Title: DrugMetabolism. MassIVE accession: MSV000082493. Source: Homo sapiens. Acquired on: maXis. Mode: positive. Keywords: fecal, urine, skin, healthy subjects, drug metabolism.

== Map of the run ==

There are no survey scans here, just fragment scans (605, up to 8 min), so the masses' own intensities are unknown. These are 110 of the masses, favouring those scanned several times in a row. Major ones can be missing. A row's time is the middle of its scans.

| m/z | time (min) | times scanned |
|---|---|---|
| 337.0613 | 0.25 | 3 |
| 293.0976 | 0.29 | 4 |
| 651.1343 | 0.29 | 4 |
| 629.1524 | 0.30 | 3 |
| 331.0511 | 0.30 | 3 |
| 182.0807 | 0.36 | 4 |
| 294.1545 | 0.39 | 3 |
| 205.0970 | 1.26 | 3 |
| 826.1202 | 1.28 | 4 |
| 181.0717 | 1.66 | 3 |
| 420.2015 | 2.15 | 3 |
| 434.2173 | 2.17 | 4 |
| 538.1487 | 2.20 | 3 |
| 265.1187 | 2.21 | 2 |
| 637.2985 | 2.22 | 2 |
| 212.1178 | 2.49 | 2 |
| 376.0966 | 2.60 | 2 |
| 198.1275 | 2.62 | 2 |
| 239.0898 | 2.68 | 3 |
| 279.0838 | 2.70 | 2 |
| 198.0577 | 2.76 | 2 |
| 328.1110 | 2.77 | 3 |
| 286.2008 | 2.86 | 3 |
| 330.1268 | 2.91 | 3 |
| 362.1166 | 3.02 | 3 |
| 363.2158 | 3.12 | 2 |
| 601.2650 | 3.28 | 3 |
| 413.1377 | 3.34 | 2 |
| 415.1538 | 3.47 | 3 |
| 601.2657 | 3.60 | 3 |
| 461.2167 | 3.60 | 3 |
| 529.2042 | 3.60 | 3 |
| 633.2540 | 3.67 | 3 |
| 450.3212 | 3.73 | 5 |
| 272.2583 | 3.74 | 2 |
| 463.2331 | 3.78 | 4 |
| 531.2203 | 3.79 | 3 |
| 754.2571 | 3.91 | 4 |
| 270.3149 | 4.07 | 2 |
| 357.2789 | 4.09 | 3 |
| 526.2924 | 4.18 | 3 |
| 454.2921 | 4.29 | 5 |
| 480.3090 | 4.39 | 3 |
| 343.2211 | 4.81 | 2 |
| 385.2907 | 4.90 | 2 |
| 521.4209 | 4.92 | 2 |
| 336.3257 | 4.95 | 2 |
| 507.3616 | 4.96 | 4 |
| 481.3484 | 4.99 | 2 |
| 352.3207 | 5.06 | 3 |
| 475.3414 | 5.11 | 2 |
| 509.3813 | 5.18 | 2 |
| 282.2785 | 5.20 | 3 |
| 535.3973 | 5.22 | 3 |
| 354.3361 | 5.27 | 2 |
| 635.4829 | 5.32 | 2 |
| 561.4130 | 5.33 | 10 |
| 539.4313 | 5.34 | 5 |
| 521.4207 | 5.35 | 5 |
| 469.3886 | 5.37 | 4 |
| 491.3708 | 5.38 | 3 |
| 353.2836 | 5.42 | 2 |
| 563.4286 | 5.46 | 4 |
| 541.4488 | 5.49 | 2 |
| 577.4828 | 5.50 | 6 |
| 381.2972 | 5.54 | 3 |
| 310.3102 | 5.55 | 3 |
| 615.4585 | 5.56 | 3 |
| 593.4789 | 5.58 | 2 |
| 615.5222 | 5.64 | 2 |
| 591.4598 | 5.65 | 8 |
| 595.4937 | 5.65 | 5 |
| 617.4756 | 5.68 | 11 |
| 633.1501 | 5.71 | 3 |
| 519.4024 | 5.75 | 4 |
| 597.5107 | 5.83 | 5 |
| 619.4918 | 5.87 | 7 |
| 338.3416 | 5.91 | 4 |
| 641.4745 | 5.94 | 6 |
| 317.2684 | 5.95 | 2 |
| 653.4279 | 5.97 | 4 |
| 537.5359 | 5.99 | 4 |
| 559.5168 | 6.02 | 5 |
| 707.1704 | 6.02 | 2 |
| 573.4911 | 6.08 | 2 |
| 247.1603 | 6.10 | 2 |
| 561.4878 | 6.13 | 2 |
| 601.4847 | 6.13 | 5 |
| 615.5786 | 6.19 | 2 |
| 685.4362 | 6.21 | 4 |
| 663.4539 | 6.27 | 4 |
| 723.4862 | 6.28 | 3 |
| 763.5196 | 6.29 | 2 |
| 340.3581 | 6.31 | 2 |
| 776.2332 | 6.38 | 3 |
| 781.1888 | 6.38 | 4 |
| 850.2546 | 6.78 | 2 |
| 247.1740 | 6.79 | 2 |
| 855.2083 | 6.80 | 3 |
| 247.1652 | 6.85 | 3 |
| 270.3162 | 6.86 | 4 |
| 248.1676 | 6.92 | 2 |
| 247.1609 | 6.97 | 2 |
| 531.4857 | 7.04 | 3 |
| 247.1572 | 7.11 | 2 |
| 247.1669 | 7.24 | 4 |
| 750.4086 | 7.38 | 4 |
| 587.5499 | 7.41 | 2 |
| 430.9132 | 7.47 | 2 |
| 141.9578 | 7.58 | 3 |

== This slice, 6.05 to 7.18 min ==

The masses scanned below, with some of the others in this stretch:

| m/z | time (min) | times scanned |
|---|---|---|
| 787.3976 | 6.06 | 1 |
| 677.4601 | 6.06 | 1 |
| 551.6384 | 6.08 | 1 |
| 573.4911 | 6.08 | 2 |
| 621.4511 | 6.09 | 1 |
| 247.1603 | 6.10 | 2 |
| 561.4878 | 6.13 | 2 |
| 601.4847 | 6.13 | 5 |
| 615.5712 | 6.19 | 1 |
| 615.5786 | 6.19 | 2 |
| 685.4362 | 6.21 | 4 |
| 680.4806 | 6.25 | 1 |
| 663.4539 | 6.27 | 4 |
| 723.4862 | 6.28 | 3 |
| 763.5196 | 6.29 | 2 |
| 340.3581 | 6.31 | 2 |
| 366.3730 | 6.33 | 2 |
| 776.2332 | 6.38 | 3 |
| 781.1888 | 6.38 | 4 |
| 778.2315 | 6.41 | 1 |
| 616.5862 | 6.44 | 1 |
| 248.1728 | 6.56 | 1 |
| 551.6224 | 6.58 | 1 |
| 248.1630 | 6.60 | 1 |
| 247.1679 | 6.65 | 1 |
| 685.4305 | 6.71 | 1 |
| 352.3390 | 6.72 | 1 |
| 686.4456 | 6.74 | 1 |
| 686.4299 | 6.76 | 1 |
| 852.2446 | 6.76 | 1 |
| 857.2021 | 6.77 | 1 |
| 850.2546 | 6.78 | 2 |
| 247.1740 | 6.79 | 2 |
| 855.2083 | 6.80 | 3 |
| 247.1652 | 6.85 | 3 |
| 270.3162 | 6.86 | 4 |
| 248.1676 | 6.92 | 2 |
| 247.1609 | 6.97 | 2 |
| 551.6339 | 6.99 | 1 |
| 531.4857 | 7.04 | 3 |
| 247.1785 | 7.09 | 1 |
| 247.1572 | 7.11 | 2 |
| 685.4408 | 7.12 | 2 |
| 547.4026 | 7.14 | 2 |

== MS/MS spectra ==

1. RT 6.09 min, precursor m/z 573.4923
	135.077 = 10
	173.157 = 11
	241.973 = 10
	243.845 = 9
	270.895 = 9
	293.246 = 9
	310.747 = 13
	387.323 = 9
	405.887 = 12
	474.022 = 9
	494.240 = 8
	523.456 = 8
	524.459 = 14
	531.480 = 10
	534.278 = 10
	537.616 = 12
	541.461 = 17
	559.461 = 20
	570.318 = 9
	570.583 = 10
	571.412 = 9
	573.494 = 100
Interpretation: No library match. No confident formula. Losses from the precursor: CH4O to 541.461, C2H2O to 531.480.

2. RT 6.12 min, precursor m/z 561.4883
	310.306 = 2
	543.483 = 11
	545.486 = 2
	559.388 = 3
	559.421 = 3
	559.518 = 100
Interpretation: Tentative composition C36H65O4+. This scan alone may not settle the call. Some main peaks are unassigned, so the spectrum may be mixed.

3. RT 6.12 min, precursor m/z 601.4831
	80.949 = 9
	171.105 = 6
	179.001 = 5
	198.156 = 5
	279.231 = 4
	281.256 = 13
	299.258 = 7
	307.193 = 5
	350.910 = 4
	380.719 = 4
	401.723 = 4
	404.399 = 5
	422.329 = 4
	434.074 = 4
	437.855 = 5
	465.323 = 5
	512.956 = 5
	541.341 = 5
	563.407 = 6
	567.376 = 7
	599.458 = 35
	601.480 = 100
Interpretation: Tentative composition C38H65O5+.

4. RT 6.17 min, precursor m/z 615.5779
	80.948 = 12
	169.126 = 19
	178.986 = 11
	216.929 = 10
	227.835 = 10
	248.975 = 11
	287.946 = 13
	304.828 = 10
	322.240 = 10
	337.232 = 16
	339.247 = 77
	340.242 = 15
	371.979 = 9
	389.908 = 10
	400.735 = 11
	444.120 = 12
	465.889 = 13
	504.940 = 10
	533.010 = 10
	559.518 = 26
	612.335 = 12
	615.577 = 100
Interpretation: Tentative composition C38H76N2NaO2+. This ion alone may not settle the call. Some main peaks are unassigned, so the spectrum may be mixed.

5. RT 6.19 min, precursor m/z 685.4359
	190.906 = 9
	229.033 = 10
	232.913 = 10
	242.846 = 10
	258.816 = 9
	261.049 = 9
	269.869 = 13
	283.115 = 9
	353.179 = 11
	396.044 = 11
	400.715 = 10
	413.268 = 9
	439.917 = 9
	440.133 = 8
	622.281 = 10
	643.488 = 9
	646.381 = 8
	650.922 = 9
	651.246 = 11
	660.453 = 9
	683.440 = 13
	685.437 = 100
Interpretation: Ion formula C42H63NaO4P+; adduct and structure open. This ion alone may not settle the call.

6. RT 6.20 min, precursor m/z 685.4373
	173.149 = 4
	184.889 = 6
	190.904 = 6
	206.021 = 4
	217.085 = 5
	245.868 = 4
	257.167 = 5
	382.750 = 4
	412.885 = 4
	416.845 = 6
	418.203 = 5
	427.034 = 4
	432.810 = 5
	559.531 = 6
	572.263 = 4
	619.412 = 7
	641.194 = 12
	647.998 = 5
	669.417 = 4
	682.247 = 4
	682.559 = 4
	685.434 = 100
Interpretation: Tentative composition C42H63NaO4P+. This ion alone may not settle the call.

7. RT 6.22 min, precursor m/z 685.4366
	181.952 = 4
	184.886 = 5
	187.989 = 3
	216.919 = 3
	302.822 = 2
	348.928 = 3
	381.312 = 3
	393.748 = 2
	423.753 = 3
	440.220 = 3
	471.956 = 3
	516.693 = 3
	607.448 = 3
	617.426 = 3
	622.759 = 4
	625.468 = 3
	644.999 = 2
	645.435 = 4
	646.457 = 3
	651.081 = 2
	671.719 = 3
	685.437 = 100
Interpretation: Ion formula C42H63NaO4P+; adduct and structure open. This ion alone may not settle the call.

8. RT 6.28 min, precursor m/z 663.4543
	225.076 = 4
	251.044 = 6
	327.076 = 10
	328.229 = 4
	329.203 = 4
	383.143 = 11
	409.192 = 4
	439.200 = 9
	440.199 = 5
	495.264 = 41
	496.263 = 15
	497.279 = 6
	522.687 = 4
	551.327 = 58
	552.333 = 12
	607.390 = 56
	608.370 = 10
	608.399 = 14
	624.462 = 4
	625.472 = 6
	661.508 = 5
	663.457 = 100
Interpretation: Formula C42H63O4P, ion [M+H]+. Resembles Tris(2,4-di-tert-butylphenyl)phosphate (CC(C)(C)c1ccc(OP(=O)(Oc2ccc(C(C)(C)C)cc2C(C)(C)C)Oc2ccc(C(C)(C)C)cc2C(C)(C)C)c(C(C)(C)C)c1) but not peak for peak; possibly an isomer. Compound class: Organic phosphoric acids and derivatives.
Fragment ions:
663.457: C42H64O4P+ (precursor)
607.390: C38H56O4P+ loss of C4H8
551.327: C34H48O4P+
497.279: C30H42O4P+
495.264: C30H40O4P+
439.200: C26H32O4P+

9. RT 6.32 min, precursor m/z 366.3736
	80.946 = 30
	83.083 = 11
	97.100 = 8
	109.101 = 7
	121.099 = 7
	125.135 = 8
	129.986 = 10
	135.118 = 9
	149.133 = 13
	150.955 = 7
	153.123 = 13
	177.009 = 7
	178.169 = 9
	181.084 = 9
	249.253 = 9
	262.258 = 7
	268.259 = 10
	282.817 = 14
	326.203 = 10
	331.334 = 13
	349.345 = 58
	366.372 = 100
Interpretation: Tentative composition C24H48NO+.

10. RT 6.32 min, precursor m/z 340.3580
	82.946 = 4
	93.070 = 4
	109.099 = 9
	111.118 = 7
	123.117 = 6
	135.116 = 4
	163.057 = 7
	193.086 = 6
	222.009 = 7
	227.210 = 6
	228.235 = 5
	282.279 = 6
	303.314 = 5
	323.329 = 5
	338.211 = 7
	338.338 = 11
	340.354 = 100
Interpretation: Tentative composition C22H46NO+.

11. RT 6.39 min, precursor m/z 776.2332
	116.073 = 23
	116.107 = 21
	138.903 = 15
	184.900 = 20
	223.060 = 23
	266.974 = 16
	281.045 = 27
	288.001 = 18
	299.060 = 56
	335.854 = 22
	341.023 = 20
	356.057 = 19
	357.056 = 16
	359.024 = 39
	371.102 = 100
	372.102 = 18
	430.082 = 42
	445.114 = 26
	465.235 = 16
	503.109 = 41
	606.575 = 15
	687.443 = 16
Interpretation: Likely siloxane background ion. This scan alone may not settle the call. Estimated probability 0.93.

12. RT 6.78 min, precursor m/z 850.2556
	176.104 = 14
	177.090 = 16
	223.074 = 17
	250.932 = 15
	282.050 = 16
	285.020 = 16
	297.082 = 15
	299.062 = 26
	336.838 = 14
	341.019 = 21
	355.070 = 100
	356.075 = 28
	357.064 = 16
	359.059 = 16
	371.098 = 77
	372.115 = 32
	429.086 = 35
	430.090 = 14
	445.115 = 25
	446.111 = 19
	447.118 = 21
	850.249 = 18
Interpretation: Likely siloxane background ion. This scan alone may not settle the call. Estimated probability 0.93.

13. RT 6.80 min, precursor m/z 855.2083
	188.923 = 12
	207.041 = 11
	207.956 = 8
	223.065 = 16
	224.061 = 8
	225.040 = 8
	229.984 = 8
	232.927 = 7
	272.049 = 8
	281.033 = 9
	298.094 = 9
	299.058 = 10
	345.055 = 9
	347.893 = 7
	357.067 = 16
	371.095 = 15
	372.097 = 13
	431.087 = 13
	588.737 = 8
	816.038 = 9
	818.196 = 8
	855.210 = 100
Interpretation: Tentative composition C42H40NaO18+. This scan alone may not settle the call. Estimated probability 0.75.
Fragment ions:
855.210: C42H40NaO18+ (precursor)
225.040: C10H9O6+
207.041: C12H8NaO2+

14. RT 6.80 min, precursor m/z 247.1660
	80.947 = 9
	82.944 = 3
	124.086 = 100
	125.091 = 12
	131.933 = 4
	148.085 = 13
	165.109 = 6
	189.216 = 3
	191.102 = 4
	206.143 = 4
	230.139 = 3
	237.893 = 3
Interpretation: Tentative composition C12H19N6+. This scan alone may not settle the call. Estimated probability 0.90.
Fragment ions:
191.102: C8H11N6+ loss of C4H8
148.085: C8H10N3+ loss of C4H9N3
124.086: C6H10N3+

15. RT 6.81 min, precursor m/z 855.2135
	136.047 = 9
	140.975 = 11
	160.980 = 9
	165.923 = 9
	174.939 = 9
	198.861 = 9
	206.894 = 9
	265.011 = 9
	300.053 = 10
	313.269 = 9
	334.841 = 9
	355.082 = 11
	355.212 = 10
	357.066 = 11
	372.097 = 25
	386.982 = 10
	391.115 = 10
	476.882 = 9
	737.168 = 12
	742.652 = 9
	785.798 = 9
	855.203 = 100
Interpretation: Tentative composition C42H40NaO18+. This scan alone may not settle the call.

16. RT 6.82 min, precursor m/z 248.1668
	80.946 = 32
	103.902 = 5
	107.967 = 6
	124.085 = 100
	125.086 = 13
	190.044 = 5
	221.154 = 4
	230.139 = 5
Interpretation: Tentative composition C12H19N6+. The selected precursor is its M+1 isotope peak. Estimated probability 0.72.

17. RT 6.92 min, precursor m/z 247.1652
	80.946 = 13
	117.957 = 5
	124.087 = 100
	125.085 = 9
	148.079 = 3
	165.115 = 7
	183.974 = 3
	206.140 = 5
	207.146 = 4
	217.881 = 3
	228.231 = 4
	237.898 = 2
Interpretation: Tentative composition C12H19N6+. This scan alone may not settle the call. Estimated probability 0.90.
Fragment ions:
206.140: C10H16N5+ loss of C2H3N
124.087: C6H10N3+

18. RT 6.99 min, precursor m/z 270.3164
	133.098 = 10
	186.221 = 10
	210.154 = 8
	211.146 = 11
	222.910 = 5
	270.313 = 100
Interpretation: Tentative composition C18H40N+.

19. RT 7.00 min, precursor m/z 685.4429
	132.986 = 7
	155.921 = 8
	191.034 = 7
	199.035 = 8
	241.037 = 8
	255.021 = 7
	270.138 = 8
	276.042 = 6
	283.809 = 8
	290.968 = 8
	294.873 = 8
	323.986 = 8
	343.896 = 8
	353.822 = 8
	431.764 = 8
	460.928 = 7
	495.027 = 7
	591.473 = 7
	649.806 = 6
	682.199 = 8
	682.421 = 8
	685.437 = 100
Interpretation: Tentative composition C42H63NaO4P+. This ion alone may not settle the call.

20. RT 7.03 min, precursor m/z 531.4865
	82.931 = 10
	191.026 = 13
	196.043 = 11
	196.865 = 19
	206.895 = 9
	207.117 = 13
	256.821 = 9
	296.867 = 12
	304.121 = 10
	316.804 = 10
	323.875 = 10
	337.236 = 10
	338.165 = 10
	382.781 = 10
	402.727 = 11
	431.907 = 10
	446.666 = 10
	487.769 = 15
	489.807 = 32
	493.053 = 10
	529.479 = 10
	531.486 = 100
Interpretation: Ion formula C32H64N2NaO2+; adduct and structure open. This ion alone may not settle the call. Some main peaks are unassigned, so the spectrum may be mixed.

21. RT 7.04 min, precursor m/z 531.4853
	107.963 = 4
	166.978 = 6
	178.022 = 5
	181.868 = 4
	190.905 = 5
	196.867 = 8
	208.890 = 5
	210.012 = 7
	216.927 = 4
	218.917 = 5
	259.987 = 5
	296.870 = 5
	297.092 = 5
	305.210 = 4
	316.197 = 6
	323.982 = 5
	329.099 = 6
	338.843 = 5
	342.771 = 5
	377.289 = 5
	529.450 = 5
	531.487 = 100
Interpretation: Ion formula C32H64N2NaO2+; adduct and structure open. This ion alone may not settle the call.

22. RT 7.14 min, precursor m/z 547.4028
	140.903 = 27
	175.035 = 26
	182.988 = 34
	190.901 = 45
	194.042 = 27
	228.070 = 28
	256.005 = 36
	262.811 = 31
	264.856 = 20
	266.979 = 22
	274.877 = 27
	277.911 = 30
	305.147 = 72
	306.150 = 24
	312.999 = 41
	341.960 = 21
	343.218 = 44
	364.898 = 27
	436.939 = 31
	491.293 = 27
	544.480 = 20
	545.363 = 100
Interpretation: Tentative composition C33H55O6+. This scan alone may not settle the call. Some main peaks are unassigned, so the spectrum may be mixed.

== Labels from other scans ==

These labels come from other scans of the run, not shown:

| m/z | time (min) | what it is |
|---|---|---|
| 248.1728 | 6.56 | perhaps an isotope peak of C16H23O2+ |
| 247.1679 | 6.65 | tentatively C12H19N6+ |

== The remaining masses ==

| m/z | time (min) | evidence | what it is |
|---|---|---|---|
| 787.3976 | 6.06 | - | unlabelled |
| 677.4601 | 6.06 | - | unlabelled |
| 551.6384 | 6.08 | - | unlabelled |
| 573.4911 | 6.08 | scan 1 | unlabelled |
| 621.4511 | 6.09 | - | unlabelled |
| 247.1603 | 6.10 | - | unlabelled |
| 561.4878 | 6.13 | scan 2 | tentatively C36H65O4+ (the spectrum may be mixed) |
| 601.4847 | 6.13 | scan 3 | tentatively C38H65O5+ |
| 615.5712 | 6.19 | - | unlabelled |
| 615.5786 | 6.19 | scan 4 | tentatively C38H76N2NaO2+ (the spectrum may be mixed) |
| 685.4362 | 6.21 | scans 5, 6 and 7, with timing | probably [M+Na]+ of the molecule that gives 663.4539 (tentatively Tris(2,4-di-tert-butylphenyl)phosphate or an isomer), usually a lab contaminant |
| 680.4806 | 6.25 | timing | probably [M+NH4]+ of the molecule that gives 663.4539 (tentatively Tris(2,4-di-tert-butylphenyl)phosphate or an isomer), usually a lab contaminant |
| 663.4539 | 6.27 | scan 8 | tentatively Tris(2,4-di-tert-butylphenyl)phosphate or an isomer, C42H63O4P [M+H]+, usually a lab contaminant |
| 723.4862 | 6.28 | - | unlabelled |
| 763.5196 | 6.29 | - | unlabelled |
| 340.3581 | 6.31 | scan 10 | tentatively C22H46NO+ |
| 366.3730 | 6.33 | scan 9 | tentatively C24H48NO+ |
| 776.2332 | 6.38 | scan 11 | probably a siloxane background ion |
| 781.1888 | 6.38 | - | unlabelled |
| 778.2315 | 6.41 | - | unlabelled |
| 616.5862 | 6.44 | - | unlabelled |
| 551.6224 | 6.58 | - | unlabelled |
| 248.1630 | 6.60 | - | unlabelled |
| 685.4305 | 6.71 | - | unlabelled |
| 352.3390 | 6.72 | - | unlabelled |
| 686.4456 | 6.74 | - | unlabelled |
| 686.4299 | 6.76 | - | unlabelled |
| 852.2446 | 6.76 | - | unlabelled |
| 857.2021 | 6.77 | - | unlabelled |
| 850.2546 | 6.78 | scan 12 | probably a siloxane background ion |
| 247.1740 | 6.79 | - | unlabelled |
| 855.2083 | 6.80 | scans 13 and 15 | tentatively C42H40NaO18+ |
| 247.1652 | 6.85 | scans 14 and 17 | tentatively C12H19N6+ |
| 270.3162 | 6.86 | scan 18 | tentatively C18H40N+ |
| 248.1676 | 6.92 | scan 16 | perhaps an isotope peak of C12H19N6+ |
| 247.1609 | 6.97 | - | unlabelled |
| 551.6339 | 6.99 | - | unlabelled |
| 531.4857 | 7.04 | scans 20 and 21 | probably C32H64N2NaO2+ (the spectrum may be mixed) |
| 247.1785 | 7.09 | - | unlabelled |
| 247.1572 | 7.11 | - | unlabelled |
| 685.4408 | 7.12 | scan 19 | tentatively C42H63NaO4P+ |
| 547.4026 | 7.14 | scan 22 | tentatively C33H55O6+ (the spectrum may be mixed) |

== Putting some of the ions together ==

- At 6.27 min, 3 masses probably come from one molecule, tentatively Tris(2,4-di-tert-butylphenyl)phosphate or an isomer (C42H63O4P), usually a lab contaminant: 663.4539 [M+H]+, 685.4362 [M+Na]+ and 680.4806 [M+NH4]+.